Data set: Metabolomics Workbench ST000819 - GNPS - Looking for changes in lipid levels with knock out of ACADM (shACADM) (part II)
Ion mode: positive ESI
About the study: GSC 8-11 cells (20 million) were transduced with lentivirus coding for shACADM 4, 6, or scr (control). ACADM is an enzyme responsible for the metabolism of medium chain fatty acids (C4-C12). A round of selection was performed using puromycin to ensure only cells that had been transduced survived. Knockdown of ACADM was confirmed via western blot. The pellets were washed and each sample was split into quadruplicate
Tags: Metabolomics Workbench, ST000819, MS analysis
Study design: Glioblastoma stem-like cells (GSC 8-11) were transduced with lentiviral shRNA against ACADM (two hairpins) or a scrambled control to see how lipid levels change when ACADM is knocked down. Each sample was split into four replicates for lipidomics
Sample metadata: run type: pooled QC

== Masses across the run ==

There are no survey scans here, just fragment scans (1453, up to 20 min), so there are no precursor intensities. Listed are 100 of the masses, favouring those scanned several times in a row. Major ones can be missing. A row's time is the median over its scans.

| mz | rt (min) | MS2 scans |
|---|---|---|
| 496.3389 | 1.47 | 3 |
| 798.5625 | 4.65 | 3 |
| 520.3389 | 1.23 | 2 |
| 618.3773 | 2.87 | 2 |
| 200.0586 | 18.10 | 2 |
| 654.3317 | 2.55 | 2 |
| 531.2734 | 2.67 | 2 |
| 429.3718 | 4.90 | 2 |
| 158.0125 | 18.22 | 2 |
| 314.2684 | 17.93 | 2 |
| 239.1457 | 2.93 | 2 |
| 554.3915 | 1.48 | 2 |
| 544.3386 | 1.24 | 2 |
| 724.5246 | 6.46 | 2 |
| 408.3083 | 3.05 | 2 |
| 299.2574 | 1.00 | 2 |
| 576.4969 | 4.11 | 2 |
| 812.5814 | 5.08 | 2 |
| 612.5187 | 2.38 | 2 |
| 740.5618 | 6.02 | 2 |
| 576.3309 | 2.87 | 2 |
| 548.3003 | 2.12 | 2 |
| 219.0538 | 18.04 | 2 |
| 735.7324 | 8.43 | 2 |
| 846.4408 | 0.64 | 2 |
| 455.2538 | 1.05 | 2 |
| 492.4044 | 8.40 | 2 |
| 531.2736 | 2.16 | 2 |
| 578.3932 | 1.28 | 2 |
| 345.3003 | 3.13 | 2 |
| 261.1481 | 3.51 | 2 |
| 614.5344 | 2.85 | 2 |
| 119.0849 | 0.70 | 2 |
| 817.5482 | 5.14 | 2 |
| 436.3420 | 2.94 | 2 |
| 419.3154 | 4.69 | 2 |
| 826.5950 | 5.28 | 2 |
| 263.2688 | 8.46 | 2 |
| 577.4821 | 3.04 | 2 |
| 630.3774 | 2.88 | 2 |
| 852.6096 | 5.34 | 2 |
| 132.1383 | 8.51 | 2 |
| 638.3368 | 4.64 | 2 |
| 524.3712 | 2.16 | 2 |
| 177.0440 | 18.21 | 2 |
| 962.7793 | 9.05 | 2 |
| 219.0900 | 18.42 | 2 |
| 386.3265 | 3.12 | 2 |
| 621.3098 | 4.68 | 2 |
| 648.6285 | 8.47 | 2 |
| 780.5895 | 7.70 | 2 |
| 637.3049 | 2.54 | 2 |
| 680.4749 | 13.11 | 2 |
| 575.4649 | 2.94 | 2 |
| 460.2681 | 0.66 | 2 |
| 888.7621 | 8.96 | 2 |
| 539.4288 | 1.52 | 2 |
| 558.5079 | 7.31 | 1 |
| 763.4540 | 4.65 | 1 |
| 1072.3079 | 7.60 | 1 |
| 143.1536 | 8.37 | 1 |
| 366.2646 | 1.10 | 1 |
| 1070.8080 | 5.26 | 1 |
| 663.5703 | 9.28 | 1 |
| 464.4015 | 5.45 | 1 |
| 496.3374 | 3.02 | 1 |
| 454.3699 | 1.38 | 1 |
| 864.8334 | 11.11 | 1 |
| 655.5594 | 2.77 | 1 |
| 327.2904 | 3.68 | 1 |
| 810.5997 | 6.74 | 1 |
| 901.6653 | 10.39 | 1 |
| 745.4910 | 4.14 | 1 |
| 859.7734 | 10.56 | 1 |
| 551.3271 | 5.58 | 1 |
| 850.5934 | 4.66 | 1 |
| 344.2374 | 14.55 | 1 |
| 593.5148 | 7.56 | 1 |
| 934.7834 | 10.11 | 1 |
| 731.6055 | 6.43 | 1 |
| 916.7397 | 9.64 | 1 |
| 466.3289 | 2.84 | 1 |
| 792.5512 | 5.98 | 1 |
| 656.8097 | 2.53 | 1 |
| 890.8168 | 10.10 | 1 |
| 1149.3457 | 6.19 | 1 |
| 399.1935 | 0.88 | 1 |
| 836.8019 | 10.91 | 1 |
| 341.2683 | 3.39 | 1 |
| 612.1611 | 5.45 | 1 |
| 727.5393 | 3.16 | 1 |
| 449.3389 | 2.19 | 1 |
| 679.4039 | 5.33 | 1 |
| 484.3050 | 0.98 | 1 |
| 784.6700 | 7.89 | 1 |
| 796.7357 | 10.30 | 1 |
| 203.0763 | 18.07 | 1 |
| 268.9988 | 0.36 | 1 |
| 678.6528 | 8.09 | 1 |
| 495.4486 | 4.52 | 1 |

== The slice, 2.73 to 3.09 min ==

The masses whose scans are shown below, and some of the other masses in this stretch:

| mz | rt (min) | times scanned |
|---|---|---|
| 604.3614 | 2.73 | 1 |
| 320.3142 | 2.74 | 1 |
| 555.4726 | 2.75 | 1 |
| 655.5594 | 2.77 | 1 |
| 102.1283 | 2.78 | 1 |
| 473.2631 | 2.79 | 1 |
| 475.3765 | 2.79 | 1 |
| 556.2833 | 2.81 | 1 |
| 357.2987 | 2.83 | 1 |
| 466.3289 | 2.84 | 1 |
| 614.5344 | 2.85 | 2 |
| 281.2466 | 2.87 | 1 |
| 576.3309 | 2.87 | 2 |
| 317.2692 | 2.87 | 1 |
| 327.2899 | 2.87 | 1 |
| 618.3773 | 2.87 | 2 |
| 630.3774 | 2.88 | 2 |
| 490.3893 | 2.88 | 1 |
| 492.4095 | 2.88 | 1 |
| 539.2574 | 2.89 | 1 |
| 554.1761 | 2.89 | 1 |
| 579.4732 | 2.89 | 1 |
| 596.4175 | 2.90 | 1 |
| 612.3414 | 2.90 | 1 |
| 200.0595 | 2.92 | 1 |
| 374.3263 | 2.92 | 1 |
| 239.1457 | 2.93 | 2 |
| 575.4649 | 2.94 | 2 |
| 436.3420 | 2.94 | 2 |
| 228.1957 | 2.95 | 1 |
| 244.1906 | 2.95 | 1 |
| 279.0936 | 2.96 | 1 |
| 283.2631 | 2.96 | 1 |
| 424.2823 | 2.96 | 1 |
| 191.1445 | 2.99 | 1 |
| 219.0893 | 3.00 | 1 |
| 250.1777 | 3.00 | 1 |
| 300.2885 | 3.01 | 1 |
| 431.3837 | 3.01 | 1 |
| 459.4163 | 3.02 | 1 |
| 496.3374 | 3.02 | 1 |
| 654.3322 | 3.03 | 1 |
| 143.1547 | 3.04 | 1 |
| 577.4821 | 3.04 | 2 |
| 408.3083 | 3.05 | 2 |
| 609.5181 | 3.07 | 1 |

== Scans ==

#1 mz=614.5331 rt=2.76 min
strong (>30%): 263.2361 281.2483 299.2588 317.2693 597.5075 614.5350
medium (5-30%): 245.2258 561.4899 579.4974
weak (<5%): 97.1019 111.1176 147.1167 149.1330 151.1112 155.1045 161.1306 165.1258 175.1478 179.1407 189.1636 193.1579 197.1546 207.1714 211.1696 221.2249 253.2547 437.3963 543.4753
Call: Ion C36H72NO6+, likely [M+NH4]+ of C36H68O6; structure open. Estimated probability 0.91.
Peaks:
245.2258 C18H29+
263.2361 C18H31O+
281.2483 C18H33O2+
299.2588 C18H35O3+
317.2693 C18H37O4+
561.4899 C36H65O4+ (2 H2O + NH3 lost)
579.4974 C36H67O5+ (H2O + NH3 lost)
597.5075 C36H69O6+ (NH3 lost)
614.5350 C36H72NO6+ (precursor)

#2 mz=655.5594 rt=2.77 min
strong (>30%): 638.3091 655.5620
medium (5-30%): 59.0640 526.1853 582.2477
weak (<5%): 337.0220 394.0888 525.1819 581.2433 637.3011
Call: Tentative composition C38H75N2O6+. Another ion of the same compound would help confirm this. Much of the strong signal is not assigned to this ion.

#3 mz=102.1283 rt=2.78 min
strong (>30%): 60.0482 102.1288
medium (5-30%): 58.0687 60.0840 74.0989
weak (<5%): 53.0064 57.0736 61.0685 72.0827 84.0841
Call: Tentative composition C6H16N+.

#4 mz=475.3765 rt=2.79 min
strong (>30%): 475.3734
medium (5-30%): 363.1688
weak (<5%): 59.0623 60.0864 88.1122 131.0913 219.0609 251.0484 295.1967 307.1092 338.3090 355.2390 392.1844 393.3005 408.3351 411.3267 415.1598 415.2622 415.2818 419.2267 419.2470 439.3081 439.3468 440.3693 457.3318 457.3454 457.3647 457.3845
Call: Losses from the precursor: H2O to 457.3647. By mass alone: 88.1122 C5H14N+.

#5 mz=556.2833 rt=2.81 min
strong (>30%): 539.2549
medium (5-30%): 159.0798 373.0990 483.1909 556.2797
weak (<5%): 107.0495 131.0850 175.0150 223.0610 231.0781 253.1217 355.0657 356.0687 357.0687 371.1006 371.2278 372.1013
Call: Losses from the precursor: NH3 to 539.2549. Tentative formulas, best first: C24H43N3NaO10+, score 0.19.

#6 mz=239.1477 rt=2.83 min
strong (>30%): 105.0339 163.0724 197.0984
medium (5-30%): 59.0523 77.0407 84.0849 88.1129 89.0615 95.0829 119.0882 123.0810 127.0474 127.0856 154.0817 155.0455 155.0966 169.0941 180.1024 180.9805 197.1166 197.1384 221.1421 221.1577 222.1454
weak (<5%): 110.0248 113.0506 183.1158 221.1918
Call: Losses from the precursor: C2H2O to 197.1384. By mass alone: 123.0810 C8H11O+, 88.1129 C5H14N+.

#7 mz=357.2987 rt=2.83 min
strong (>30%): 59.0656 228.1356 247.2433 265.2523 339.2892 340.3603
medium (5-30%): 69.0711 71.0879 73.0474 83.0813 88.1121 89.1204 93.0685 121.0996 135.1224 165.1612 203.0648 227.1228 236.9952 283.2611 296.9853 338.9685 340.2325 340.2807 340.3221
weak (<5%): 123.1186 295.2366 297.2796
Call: Losses from the precursor: H2O to 339.2892. By mass alone: 88.1121 C5H14N+.

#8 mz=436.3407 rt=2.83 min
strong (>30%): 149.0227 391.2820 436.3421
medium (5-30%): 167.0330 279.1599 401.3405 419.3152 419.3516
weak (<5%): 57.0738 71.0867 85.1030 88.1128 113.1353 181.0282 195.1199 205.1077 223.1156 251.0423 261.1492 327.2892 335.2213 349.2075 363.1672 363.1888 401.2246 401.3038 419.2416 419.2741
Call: Losses from the precursor: NH3 to 419.3152, C2H7N to 391.2820.

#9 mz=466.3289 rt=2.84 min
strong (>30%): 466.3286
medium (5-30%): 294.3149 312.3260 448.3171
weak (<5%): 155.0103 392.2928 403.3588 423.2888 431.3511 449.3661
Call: Ion C23H49NO6P+, likely [M+H]+ of C23H48NO6P; structure open. Estimated probability 0.98. Class: Glycerophospholipids.
Peaks:
294.3149 C20H40N+
312.3260 C20H42NO+
392.2928 C20H43NO4P+ (C3H6O2 lost)
423.2888 C21H44O6P+ (C2H5N lost)
448.3171 C23H47NO5P+ (H2O lost)
466.3286 C23H49NO6P+ (precursor)

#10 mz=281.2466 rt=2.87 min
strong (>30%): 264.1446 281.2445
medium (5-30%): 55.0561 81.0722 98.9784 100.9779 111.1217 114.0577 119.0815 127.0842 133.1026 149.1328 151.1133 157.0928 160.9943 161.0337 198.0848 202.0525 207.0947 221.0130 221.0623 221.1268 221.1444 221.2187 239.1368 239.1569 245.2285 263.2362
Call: Losses from the precursor: H2O to 263.2362. By mass alone: 149.1328 C11H17+.

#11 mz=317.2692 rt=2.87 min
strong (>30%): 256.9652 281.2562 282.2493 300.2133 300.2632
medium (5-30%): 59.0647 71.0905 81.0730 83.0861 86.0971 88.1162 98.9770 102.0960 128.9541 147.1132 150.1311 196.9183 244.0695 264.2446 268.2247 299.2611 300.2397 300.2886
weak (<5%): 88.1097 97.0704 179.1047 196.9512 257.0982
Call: By mass alone: 86.0971 C5H12N+, 83.0861 C6H11+.

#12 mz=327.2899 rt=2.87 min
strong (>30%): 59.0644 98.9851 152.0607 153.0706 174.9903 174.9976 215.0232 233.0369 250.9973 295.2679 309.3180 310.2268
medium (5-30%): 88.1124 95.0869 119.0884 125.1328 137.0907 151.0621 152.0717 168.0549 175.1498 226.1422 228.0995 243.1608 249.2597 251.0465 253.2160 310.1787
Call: By mass alone: 125.1328 C9H17+, 88.1124 C5H14N+.

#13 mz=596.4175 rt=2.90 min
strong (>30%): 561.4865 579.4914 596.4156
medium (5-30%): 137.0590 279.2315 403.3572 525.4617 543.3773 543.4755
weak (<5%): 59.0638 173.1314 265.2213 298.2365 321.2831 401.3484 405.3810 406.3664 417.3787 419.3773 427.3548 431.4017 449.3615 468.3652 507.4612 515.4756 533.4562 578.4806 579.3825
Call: Tentative composition C33H58NO8+. Much of the strong signal is not assigned to this ion.

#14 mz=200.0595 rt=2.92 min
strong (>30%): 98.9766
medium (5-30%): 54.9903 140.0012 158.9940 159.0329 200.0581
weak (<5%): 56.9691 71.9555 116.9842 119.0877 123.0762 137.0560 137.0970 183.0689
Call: Likely calcium adduct ion: CaC7H14NO3+. Estimated probability 0.58.

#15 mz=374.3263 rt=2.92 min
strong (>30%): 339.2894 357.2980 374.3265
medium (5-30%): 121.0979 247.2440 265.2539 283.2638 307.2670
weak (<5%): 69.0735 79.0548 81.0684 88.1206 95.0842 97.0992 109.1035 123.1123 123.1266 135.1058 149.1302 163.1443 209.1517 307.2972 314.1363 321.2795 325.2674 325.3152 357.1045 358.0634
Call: Tentative composition C21H44NO4+. Another ion of the same compound would help confirm this. Estimated probability 0.88.
Peaks:
265.2539 C18H33O+
283.2638 C18H35O2+ (C3H9NO2 lost)
339.2894 C21H39O3+ (H2O + NH3 lost)
357.2980 C21H41O4+ (NH3 lost)
374.3265 C21H44NO4+ (precursor)

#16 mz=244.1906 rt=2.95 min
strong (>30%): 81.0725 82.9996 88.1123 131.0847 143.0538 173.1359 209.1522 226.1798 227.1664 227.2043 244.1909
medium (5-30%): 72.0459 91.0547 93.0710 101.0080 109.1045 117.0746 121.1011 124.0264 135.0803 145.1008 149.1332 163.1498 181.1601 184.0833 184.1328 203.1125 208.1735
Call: Composition C13H26NO3+; not identified further.

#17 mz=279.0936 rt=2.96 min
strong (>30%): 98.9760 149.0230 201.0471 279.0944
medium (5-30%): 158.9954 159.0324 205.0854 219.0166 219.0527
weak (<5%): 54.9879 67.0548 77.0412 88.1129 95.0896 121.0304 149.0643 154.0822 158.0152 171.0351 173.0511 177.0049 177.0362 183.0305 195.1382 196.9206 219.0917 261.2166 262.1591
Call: Composition C18H16OP+; not identified further.

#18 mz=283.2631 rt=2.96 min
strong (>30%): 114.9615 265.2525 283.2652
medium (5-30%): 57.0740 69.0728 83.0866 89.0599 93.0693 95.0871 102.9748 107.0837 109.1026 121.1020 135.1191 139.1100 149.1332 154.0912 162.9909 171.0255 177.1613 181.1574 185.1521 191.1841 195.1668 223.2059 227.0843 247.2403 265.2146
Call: Losses from the precursor: H2O to 265.2525. By mass alone: 89.0599 C4H9O2+.

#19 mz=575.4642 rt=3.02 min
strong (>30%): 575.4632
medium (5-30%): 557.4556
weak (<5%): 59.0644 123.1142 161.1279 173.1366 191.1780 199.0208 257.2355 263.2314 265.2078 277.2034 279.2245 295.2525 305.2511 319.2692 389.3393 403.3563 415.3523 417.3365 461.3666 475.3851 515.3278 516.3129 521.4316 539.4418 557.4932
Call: Losses from the precursor: H2O to 557.4556, 2 H2O to 539.4418, 3 H2O to 521.4316.

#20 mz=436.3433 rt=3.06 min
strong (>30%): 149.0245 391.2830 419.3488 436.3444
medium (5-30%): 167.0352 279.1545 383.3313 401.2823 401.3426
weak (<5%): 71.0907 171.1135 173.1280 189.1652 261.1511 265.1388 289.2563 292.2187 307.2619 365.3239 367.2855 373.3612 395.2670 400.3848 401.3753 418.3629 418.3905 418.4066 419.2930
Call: Tentative composition C26H46NO4+. This spectrum alone may not be enough to confirm it.

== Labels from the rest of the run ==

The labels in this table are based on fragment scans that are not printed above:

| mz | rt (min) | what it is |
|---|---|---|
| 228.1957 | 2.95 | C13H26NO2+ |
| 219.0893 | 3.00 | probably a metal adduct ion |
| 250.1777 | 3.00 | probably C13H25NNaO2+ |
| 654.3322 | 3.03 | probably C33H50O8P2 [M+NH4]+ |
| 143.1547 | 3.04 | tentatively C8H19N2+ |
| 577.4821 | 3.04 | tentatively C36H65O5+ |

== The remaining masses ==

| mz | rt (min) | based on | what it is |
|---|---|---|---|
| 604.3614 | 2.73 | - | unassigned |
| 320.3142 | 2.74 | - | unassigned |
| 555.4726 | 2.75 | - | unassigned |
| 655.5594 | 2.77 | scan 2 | tentatively C38H75N2O6+ (the spectrum may be mixed) |
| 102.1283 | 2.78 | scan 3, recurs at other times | tentatively C6H16N+ (perhaps background, or a peak's tail) |
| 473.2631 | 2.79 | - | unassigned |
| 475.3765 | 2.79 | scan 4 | unassigned |
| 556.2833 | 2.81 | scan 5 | unassigned |
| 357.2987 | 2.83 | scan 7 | unassigned |
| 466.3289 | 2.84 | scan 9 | probably C23H48NO6P [M+H]+ |
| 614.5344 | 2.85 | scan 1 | probably C36H68O6 [M+NH4]+ |
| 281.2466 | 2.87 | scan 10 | unassigned |
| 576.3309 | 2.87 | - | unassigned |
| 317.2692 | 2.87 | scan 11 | unassigned |
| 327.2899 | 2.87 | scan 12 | unassigned |
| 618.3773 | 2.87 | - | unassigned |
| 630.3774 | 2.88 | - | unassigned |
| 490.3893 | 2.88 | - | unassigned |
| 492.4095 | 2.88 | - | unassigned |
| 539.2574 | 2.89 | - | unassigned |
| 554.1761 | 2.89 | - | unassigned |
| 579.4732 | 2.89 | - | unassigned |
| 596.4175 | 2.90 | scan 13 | tentatively C33H58NO8+ (the spectrum may be mixed) |
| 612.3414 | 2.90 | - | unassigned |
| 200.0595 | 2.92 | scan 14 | probably a calcium adduct ion |
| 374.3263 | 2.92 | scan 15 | tentatively C21H44NO4+ |
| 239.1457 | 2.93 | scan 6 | unassigned |
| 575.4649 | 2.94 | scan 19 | unassigned |
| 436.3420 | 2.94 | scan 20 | tentatively C26H46NO4+ |
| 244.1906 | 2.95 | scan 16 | probably C13H26NO3+ |
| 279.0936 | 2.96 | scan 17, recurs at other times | probably C18H16OP+ (perhaps background, or a peak's tail) |
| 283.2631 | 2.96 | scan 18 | unassigned |
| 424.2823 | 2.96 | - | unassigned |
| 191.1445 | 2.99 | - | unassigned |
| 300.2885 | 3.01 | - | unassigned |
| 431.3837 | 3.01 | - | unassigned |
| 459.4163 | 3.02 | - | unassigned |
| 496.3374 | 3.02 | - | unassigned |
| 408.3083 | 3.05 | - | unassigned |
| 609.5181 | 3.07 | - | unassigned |